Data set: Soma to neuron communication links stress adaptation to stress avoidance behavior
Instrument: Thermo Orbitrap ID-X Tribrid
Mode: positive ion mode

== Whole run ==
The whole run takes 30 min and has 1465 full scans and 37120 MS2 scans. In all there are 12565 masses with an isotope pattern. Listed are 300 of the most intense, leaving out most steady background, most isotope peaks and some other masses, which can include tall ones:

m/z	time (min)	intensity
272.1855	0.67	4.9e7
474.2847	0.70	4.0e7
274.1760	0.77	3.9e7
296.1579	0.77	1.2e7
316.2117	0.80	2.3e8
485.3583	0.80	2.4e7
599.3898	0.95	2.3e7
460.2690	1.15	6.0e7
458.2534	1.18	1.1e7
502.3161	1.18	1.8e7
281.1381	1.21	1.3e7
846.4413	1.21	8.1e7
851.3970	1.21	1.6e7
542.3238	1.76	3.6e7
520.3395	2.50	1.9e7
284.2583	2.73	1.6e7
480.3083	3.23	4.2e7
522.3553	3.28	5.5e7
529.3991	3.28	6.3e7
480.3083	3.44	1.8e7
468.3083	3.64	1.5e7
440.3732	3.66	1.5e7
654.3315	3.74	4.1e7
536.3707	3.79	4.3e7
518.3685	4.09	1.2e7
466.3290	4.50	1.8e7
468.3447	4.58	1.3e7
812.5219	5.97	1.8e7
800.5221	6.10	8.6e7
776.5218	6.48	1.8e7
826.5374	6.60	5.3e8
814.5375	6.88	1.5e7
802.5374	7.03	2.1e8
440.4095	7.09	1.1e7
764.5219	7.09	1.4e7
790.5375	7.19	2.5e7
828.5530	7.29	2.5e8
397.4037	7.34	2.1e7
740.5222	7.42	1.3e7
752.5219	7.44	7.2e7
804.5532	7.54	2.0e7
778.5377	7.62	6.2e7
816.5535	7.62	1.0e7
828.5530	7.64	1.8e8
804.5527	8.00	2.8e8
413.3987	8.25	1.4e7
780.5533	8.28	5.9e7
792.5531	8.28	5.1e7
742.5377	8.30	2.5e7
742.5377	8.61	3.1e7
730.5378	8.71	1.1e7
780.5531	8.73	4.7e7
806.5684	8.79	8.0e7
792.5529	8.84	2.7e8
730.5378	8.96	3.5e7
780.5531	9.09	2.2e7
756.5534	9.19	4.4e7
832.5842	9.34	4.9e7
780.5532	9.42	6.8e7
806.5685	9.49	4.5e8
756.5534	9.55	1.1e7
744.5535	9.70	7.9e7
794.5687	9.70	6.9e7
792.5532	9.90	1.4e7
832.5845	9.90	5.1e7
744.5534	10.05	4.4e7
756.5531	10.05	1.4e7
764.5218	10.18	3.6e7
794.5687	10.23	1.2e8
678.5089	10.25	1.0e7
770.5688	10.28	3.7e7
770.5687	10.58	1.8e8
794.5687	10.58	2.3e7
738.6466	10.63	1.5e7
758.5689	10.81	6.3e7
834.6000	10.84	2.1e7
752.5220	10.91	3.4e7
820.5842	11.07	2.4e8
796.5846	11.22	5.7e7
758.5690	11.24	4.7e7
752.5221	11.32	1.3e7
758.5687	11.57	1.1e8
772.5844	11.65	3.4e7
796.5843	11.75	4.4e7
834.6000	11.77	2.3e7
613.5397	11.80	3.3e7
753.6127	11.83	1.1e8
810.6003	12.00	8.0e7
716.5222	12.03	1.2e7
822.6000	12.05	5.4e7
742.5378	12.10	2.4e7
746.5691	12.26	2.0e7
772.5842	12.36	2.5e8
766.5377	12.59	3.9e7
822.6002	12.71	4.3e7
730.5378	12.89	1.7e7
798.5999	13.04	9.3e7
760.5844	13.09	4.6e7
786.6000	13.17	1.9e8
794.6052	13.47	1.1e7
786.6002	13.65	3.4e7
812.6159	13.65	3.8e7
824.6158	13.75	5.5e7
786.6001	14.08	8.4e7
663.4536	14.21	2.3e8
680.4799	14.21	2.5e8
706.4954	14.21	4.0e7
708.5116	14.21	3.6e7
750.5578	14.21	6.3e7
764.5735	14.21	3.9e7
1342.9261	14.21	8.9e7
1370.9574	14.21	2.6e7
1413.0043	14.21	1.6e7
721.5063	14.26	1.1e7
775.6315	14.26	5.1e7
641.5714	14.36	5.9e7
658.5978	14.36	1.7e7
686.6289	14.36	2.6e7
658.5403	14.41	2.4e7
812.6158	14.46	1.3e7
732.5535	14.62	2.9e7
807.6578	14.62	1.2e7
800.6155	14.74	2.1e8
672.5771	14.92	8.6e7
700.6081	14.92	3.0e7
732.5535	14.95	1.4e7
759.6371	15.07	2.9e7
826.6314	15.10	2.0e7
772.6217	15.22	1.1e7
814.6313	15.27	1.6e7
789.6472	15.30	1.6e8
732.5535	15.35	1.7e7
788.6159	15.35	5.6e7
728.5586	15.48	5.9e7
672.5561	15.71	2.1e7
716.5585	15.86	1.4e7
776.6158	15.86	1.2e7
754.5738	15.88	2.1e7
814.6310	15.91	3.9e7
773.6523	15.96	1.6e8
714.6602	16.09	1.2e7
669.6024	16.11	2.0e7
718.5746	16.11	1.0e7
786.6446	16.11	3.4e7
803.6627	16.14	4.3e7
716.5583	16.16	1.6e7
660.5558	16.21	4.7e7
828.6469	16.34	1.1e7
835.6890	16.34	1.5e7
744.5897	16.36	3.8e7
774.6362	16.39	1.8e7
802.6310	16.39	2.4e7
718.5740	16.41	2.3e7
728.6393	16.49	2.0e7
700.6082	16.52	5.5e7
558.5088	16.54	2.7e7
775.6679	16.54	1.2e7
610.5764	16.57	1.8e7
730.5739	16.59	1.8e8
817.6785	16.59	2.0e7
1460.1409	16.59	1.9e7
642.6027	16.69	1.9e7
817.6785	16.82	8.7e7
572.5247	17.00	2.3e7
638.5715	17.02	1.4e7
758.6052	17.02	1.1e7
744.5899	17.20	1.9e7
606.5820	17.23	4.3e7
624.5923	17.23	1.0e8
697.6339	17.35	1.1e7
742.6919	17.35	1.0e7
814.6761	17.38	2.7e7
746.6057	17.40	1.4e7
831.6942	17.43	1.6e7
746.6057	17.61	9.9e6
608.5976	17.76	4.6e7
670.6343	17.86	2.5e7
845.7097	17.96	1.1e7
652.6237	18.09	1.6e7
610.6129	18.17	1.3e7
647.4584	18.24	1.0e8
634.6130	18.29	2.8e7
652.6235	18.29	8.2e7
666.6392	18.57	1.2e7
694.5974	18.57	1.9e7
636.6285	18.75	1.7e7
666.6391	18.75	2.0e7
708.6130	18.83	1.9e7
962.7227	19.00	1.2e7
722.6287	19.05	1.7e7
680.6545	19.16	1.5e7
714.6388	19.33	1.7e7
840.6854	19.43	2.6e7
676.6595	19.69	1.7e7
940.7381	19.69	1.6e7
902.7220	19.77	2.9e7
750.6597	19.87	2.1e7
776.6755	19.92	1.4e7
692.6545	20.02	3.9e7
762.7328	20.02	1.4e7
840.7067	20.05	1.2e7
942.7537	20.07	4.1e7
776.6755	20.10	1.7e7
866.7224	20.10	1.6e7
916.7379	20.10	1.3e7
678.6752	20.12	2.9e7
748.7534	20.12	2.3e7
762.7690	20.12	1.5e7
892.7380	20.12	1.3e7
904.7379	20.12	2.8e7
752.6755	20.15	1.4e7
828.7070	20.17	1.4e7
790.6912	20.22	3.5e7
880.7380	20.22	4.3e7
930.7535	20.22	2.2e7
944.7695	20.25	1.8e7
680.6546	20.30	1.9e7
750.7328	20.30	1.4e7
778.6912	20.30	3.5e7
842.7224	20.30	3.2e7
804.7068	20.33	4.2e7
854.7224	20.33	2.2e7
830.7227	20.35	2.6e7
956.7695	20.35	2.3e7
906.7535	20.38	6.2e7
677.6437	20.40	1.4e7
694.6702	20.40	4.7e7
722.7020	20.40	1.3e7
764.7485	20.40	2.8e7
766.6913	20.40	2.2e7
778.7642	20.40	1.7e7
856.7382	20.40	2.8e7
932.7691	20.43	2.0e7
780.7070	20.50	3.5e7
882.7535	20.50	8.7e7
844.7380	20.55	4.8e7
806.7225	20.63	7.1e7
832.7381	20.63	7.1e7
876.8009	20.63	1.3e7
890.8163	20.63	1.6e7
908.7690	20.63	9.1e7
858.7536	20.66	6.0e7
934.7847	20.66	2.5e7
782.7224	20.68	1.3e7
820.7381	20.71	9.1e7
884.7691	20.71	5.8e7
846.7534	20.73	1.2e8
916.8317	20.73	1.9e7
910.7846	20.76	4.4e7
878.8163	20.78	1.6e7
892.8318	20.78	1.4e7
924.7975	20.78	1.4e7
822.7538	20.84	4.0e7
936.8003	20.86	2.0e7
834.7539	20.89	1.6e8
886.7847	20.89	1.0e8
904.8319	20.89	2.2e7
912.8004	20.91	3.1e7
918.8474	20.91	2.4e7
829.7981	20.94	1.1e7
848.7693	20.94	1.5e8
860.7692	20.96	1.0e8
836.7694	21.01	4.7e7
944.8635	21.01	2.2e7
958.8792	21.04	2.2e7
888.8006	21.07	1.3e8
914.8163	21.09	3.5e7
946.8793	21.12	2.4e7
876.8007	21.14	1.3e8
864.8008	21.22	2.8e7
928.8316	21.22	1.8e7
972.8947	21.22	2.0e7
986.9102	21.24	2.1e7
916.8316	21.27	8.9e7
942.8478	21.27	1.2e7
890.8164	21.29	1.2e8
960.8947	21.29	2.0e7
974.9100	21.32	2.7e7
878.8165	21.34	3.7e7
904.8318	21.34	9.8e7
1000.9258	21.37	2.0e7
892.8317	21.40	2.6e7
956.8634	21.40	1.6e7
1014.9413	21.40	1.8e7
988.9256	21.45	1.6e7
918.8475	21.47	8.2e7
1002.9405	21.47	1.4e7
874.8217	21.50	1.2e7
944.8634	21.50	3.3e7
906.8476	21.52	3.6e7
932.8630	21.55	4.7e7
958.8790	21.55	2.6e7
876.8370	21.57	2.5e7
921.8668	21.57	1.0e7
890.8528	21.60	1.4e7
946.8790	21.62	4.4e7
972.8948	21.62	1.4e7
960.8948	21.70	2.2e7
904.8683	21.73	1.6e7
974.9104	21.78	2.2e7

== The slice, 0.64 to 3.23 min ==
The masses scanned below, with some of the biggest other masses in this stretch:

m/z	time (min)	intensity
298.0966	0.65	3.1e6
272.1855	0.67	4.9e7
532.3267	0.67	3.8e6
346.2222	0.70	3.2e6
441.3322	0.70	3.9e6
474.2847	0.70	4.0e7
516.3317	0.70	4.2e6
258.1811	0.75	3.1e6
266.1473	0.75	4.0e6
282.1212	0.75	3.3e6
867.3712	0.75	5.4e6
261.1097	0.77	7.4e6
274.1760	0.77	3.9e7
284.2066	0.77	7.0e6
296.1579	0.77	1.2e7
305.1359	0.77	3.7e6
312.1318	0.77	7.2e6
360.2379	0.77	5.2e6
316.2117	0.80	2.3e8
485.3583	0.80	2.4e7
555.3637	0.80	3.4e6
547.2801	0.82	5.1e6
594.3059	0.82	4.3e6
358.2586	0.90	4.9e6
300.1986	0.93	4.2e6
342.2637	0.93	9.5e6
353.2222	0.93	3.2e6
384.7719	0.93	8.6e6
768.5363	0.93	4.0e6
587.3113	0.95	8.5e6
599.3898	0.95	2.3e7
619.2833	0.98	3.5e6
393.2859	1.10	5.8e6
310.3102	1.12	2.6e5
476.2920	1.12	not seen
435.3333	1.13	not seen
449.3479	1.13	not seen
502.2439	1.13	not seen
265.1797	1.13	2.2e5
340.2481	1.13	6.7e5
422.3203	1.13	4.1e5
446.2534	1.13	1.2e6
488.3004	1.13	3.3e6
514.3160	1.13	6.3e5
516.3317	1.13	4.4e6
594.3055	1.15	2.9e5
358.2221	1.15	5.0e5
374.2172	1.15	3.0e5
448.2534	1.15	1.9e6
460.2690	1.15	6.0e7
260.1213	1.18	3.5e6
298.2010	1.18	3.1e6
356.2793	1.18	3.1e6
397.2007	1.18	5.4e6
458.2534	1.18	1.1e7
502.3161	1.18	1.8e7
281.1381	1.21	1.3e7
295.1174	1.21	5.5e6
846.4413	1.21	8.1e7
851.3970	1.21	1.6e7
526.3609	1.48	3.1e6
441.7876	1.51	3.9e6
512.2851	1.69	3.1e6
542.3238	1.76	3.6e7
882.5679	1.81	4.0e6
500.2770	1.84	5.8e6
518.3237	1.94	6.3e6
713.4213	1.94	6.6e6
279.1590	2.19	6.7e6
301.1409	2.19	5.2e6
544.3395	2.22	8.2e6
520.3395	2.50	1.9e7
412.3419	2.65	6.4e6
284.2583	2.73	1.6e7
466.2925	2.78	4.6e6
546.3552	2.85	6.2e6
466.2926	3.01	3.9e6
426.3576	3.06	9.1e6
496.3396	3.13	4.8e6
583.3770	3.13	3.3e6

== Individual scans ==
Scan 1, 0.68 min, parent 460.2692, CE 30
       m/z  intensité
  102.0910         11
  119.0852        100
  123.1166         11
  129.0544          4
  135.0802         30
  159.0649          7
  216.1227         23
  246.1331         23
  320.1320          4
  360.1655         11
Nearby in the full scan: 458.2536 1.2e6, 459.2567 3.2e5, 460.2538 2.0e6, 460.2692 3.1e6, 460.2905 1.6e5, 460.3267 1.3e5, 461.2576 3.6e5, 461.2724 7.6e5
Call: Formula candidates: C26H38NO6+, score 0.85. Assuming C26H38NO6+: assigned product ions: 246.1331 C11H20NO5+, 216.1227 C10H18NO4+, 159.0649 C7H11O4+, 135.0802 C9H11O+, 129.0544 C6H9O3+, 123.1166 C9H15+, 119.0852 C9H11+, 102.0910 C5H12NO+.

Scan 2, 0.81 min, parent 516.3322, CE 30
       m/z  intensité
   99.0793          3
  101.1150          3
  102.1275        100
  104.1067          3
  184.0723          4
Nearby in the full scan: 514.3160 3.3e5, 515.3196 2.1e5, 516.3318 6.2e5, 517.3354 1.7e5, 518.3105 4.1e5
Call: By mass alone: 102.1275 C6H16N+. Formula candidates: C30H46NO6+, score 0.77.

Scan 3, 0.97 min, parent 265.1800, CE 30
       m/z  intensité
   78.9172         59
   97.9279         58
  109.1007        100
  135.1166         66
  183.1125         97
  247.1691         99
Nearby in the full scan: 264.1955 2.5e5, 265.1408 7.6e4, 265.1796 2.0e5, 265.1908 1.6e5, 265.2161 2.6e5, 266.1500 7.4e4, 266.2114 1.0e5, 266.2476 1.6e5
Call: Best ion formula, uncertain: C16H25O3+. The spectrum may be mixed.
Structure candidates for C16H24O3 [M+H]+, most likely first:
  3,5-dimethyl-2-(2-phenoxyethoxy)cyclohexan-1-ol, CC1CC(C)C(OCCOc2ccccc2)C(O)C1, p=0.20
  Chondroterpene H, C=C1C(=O)CC2(OC)CC3(O)CC(C)(C)CC3C12C, p=0.06
  something else, p=0.74
Assigned peaks:
  247.1691 C16H23O2+ loss of H2O
  135.1166 C10H15+ loss of C6H10O3
  109.1007 C8H13+ loss of C8H12O3

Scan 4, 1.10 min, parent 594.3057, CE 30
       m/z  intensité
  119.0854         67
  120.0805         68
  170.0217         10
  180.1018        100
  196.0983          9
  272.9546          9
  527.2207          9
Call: By mass alone: 120.0805 C8H10N+, 119.0854 C9H11+. Possible markers: 120.0805 (phenylalanine immonium).

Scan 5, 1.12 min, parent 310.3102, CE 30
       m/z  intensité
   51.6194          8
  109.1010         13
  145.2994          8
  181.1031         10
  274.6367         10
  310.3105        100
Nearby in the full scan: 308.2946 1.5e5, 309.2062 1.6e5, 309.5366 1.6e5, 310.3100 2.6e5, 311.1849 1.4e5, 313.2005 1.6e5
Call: Ion formula C20H40NO+; adduct and structure open. A better scan would help confirm this.

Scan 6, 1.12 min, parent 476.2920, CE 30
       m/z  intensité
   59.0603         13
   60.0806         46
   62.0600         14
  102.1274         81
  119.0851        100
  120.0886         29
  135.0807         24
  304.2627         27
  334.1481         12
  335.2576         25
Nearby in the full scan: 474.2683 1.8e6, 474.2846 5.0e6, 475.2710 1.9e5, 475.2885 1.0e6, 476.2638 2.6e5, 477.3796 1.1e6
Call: By mass alone: 119.0851 C9H11+, 102.1274 C6H16N+, 62.0600 C2H8NO+, 60.0806 C3H10N+, 59.0603 C2H7N2+.

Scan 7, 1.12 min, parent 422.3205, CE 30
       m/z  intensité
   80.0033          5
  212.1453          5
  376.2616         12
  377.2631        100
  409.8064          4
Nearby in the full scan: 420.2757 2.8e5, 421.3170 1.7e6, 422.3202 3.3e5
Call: Best ion formula, uncertain: C23H41N4O3+. What was isolated is the M+1 isotope of that ion.

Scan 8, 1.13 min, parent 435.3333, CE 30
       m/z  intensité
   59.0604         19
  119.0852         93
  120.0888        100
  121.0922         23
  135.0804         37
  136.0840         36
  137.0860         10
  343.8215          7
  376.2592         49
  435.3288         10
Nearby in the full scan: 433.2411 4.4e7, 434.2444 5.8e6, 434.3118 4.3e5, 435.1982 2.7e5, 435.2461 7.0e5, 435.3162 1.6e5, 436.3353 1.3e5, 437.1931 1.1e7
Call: Precursor loses C3H9N to 376.2592. By mass alone: 135.0804 C9H11O+, 119.0852 C9H11+, 59.0604 C2H7N2+. Formula candidates: C24H43N4O3+, score 0.29.

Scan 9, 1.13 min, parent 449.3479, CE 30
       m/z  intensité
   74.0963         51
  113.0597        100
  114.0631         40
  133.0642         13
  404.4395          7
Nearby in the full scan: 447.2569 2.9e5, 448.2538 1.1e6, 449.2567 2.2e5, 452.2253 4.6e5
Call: By mass alone: 133.0642 C9H9O+, 113.0597 C6H9O2+, 74.0963 C4H12N+.

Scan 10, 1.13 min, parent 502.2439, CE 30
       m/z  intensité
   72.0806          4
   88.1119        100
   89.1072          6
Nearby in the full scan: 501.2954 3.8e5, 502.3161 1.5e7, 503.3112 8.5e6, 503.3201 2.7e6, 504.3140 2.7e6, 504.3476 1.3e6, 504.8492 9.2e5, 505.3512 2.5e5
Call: By mass alone: 89.1072 C4H13N2+, 88.1119 C5H14N+.

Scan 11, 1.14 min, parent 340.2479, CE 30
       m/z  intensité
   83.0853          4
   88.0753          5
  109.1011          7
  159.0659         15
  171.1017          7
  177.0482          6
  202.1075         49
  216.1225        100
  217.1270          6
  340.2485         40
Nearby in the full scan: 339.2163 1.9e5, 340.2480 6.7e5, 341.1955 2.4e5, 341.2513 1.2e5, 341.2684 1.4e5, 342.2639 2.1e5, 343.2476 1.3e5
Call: Ion formula C19H34NO4+; adduct and structure open. A better scan would help confirm this.
Assigned peaks:
  340.2485 precursor
  216.1225 C10H18NO4+ loss of C9H16
  202.1075 C9H16NO4+ loss of C10H18
  171.1017 C9H15O3+ loss of C10H19NO
  109.1011 C8H13+
  88.0753 C4H10NO+
  83.0853 C6H11+

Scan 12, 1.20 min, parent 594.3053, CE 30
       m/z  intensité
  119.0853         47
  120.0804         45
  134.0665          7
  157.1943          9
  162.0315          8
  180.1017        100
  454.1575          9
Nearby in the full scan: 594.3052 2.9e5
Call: By mass alone: 157.1943 C11H25+, 120.0804 C8H10N+, 119.0853 C9H11+. Possible markers: 120.0804 (phenylalanine immonium).

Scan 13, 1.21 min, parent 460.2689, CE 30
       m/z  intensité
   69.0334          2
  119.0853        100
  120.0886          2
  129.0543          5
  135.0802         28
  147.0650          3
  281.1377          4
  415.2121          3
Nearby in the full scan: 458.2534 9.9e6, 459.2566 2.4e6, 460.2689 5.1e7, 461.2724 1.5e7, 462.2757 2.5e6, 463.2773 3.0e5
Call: Formula only (level 4): ion C26H38NO6+; adduct uncertain.
Assigned peaks:
  281.1377 C15H21O5+ loss of C11H17NO
  135.0802 C9H11O+
  129.0543 C6H9O3+
  119.0853 C9H11+

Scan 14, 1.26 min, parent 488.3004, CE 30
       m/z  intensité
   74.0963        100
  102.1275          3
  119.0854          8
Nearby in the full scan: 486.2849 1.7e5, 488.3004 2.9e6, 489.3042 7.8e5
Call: Best ion formula, uncertain: C28H42NO6+. A better scan would help confirm this.
Assigned peaks:
  119.0854 C9H11+
  74.0963 C4H12N+

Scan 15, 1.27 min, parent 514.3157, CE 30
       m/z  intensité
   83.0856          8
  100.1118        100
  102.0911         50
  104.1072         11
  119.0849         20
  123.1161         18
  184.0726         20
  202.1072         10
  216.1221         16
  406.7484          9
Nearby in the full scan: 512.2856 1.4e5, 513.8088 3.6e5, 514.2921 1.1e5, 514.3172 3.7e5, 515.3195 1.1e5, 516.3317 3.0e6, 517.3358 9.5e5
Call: Best ion formula, uncertain: C30H44NO6+. A better scan would help confirm this. The spectrum may be mixed.
Assigned peaks:
  216.1221 C10H18NO4+
  202.1072 C9H16NO4+
  123.1161 C9H15+
  119.0849 C9H11+
  104.1072 C5H14NO+
  102.0911 C5H12NO+
  100.1118 C6H14N+
  83.0856 C6H11+

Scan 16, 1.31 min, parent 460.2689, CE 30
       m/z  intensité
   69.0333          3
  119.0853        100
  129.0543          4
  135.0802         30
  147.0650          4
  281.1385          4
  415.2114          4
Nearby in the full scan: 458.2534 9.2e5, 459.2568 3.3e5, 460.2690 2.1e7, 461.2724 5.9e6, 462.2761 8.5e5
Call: The ion is best explained as C26H38NO6+.
Assigned peaks:
  147.0650 C6H11O4+
  135.0802 C9H11O+
  129.0543 C6H9O3+
  119.0853 C9H11+

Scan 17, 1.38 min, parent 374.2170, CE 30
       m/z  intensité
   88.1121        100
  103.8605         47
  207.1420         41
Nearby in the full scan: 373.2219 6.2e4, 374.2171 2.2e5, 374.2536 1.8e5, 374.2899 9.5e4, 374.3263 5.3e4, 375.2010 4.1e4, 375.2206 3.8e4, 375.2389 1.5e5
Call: Best ion formula, uncertain: C18H32NO7+. A better scan would help confirm this. The spectrum may be mixed.
Assigned peaks:
  88.1121 C5H14N+

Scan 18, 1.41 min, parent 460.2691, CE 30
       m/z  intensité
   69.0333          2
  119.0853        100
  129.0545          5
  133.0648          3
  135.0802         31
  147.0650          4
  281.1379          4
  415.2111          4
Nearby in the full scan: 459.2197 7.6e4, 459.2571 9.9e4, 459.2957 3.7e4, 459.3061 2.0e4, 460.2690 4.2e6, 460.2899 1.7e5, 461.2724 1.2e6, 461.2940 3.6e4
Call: Precursor ion composition C26H38NO6+; no structure assigned.
Assigned peaks:
  135.0802 C9H11O+
  129.0545 C6H9O3+
  119.0853 C9H11+

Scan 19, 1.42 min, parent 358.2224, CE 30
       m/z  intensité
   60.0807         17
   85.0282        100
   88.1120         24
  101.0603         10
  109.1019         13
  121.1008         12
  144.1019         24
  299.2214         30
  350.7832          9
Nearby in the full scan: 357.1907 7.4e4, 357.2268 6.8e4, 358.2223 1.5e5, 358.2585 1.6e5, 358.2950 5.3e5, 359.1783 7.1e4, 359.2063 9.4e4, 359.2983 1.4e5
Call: Ion formula C18H32NO6+; adduct and structure open. Class: Fatty Acyls.
Assigned peaks:
  299.2214 C17H31O4+ loss of CHNO2
  144.1019 C7H14NO2+
  121.1008 C9H13+
  109.1019 C8H13+
  101.0603 C5H9O2+
  88.1120 C5H14N+
  85.0282 C4H5O2+
  60.0807 C3H10N+

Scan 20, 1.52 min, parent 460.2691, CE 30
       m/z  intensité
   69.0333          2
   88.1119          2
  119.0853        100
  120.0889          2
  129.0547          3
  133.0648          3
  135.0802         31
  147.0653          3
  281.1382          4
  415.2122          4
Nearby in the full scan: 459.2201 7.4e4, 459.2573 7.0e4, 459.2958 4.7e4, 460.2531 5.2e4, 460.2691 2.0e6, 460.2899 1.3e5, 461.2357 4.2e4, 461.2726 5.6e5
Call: Best ion formula, uncertain: C26H38NO6+. A better scan would help confirm this.
Assigned peaks:
  135.0802 C9H11O+
  119.0853 C9H11+

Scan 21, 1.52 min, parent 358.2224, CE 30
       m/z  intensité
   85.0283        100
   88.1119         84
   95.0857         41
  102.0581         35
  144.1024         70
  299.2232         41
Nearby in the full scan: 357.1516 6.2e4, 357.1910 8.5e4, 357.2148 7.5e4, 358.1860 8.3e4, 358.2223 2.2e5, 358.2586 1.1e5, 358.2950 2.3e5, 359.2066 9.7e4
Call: Ion formula C18H32NO6+; adduct and structure open. Class: Fatty Acyls.
Assigned peaks:
  144.1024 C7H14NO2+
  95.0857 C7H11+
  88.1119 C5H14N+
  85.0283 C4H5O2+

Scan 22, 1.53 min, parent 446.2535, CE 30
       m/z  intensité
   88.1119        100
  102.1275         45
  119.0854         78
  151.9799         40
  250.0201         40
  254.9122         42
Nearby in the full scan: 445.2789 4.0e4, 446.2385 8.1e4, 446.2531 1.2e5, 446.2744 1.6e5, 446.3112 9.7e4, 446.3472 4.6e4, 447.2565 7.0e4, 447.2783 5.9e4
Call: Best ion formula, uncertain: C25H36NO6+. Another ion of the same compound would help confirm this. The spectrum may be mixed.
Assigned peaks:
  119.0854 C9H11+
  102.1275 C6H16N+
  88.1119 C5H14N+

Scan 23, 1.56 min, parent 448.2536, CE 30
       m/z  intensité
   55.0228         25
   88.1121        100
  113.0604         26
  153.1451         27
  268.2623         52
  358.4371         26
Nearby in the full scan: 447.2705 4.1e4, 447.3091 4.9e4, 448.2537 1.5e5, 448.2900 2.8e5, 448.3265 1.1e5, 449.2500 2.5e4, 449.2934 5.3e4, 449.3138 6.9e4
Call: Best ion formula, uncertain: C21H38NO9+. Another ion of the same compound would help confirm this. The spectrum may be mixed.
Assigned peaks:
  268.2623 C17H34NO+ loss of C4H4O8
  113.0604 C6H9O2+
  88.1121 C5H14N+

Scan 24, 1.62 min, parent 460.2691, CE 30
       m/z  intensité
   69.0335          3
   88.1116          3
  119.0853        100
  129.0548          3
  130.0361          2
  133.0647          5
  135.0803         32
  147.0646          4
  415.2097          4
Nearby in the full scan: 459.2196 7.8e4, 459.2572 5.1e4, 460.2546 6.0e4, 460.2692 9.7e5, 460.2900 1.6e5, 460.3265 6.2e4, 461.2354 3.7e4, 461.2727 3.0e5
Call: Best ion formula, uncertain: C26H38NO6+. A better scan would help confirm this.
Assigned peaks:
  415.2097 C24H31O6+ loss of C2H7N
  135.0803 C9H11O+
  133.0647 C9H9O+
  119.0853 C9H11+

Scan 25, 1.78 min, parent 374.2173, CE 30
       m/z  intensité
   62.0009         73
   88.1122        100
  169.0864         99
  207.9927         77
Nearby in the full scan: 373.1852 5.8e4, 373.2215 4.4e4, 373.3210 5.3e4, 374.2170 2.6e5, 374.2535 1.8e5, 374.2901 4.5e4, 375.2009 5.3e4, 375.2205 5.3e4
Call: Best ion formula, uncertain: C18H32NO7+. A better scan would help confirm this.
Assigned peaks:
  169.0864 C9H13O3+
  88.1122 C5H14N+

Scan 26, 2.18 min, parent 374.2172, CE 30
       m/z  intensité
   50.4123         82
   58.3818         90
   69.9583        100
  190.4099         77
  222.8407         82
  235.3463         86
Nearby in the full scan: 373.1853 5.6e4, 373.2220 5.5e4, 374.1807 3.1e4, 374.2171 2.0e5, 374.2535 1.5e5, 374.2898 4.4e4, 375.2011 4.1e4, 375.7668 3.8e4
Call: Best ion formula, uncertain: C18H32NO7+. Another ion of the same compound would help confirm this. Some main peaks are unassigned, so the spectrum may be mixed. The spectrum may be mixed.

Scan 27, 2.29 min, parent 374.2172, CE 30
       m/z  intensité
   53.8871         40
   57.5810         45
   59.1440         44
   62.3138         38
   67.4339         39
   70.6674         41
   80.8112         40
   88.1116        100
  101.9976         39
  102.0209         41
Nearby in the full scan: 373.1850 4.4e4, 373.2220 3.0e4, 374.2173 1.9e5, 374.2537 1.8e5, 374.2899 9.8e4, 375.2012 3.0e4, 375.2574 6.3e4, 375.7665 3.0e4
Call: Best ion formula, uncertain: C18H32NO7+. Another ion of the same compound would help confirm this. Some main peaks are unassigned, so the spectrum may be mixed. The spectrum may be mixed.

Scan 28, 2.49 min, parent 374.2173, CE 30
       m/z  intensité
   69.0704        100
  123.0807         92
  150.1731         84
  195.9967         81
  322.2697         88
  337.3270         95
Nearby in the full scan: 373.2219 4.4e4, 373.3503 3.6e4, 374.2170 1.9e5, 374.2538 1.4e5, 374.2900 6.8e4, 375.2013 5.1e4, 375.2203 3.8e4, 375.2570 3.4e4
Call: Best ion formula, uncertain: C18H32NO7+. A better scan would help confirm this. Some main peaks are unassigned, so the spectrum may be mixed. The spectrum may be mixed.

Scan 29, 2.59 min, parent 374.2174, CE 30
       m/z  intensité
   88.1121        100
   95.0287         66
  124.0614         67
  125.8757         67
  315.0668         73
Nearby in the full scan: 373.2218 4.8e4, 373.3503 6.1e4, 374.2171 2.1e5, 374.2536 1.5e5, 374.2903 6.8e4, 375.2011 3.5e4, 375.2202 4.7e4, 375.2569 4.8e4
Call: Best ion formula, uncertain: C18H32NO7+. A better scan would help confirm this. Some main peaks are unassigned, so the spectrum may be mixed. The spectrum may be mixed.

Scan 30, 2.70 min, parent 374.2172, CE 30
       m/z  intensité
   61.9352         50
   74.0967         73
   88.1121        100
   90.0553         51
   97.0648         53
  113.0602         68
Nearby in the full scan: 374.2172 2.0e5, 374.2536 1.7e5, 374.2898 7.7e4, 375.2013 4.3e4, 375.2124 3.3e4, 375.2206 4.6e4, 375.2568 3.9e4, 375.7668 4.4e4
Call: Best ion formula, uncertain: C18H32NO7+. A better scan would help confirm this. The spectrum may be mixed.
Assigned peaks:
  113.0602 C6H9O2+
  97.0648 C6H9O+
  90.0553 C3H8NO2+
  88.1121 C5H14N+
  74.0967 C4H12N+

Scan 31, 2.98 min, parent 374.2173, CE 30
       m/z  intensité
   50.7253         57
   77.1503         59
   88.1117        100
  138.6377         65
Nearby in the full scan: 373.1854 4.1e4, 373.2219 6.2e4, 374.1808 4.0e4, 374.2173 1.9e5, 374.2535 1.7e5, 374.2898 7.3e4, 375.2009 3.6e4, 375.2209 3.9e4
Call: Best ion formula, uncertain: C18H32NO7+. A better scan would help confirm this. Some main peaks are unassigned, so the spectrum may be mixed. The spectrum may be mixed.

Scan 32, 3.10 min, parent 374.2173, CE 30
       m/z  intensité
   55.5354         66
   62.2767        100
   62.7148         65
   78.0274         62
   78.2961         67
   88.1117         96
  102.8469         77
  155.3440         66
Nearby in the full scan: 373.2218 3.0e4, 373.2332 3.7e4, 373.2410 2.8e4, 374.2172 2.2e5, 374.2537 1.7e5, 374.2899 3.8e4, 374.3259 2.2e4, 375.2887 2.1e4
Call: Best ion formula, uncertain: C18H32NO7+. A better scan would help confirm this. Some main peaks are unassigned, so the spectrum may be mixed. The spectrum may be mixed.

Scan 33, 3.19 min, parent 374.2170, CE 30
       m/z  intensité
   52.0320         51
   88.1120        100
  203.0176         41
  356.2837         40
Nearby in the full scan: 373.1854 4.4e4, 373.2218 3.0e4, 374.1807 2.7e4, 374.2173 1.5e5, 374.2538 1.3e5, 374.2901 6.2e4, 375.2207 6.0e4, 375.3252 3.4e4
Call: Best ion formula, uncertain: C18H32NO7+. A better scan would help confirm this. The spectrum may be mixed.
Assigned peaks:
  203.0176 C7H7O7+ loss of C11H25N
  88.1120 C5H14N+

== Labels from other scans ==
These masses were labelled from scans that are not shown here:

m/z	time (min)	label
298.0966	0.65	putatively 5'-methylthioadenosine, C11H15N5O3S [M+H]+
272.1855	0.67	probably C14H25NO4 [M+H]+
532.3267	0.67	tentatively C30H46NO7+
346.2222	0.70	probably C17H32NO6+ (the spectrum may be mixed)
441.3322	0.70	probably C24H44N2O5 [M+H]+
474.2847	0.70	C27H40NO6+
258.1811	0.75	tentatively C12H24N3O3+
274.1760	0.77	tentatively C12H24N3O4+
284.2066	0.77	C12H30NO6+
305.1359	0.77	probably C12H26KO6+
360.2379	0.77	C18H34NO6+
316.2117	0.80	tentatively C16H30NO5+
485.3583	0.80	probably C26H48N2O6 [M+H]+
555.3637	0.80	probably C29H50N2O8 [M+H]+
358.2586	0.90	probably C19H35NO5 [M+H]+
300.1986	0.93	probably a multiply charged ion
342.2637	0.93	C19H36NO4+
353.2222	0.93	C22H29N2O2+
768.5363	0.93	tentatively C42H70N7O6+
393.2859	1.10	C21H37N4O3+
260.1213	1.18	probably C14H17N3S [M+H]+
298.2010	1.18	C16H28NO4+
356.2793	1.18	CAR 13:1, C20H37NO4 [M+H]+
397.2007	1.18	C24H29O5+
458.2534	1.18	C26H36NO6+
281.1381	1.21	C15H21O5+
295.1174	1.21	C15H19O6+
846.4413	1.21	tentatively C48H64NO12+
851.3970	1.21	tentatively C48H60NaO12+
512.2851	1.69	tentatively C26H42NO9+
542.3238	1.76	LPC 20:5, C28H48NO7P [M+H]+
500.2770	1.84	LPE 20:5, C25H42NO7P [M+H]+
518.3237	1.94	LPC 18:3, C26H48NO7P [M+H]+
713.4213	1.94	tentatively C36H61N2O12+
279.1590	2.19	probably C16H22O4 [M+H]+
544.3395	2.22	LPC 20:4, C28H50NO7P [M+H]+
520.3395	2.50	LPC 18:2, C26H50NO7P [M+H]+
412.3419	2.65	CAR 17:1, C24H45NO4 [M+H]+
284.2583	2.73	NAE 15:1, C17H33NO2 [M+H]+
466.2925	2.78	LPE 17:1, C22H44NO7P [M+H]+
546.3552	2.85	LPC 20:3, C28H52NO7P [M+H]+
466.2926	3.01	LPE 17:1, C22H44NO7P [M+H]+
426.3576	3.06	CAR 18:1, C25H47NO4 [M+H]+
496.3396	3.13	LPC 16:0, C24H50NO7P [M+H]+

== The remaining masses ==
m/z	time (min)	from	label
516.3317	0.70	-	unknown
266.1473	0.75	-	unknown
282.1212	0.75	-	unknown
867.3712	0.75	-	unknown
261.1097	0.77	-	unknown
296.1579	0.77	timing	probably [M+Na]+ of the molecule that gives 274.1760 (tentatively C12H23N3O4)
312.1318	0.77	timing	probably [M+K]+ of the molecule that gives 274.1760 (tentatively C12H23N3O4)
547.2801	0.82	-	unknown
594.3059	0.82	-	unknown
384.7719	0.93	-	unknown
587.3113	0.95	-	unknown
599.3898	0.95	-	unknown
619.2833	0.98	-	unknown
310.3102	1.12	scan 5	probably C20H40NO+
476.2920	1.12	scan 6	unknown
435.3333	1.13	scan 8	unknown
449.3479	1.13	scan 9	unknown
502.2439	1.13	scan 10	unknown
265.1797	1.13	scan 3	tentatively C16H25O3+ (the spectrum may be mixed)
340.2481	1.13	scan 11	probably C19H34NO4+
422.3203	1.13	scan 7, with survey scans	probably an isotope peak of 421.3170
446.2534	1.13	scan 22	tentatively C25H36NO6+ (the spectrum may be mixed)
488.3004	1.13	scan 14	tentatively C28H42NO6+
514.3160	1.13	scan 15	tentatively C30H44NO6+ (the spectrum may be mixed)
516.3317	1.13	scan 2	unknown
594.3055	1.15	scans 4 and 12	unknown
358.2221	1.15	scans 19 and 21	C18H32NO6+
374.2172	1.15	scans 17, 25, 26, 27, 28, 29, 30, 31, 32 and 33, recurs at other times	tentatively C18H32NO7+ (the spectrum may be mixed) (perhaps background, or a peak's tail)
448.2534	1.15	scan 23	tentatively C21H38NO9+ (the spectrum may be mixed)
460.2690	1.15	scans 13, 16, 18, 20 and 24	C26H38NO6+
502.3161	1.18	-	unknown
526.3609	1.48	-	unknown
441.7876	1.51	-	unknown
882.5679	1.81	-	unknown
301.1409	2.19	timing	probably [M+Na]+ of the molecule that gives 279.1590 (C16H22O4)
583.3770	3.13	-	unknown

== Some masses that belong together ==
- At 0.77 min, 3 masses probably come from one molecule, C12H23N3O4: 274.1760 [M+H]+, 296.1579 [M+Na]+ and 312.1318 [M+K]+.
- At 2.19 min, 2 masses probably come from one molecule, C16H22O4: 279.1590 [M+H]+ and 301.1409 [M+Na]+.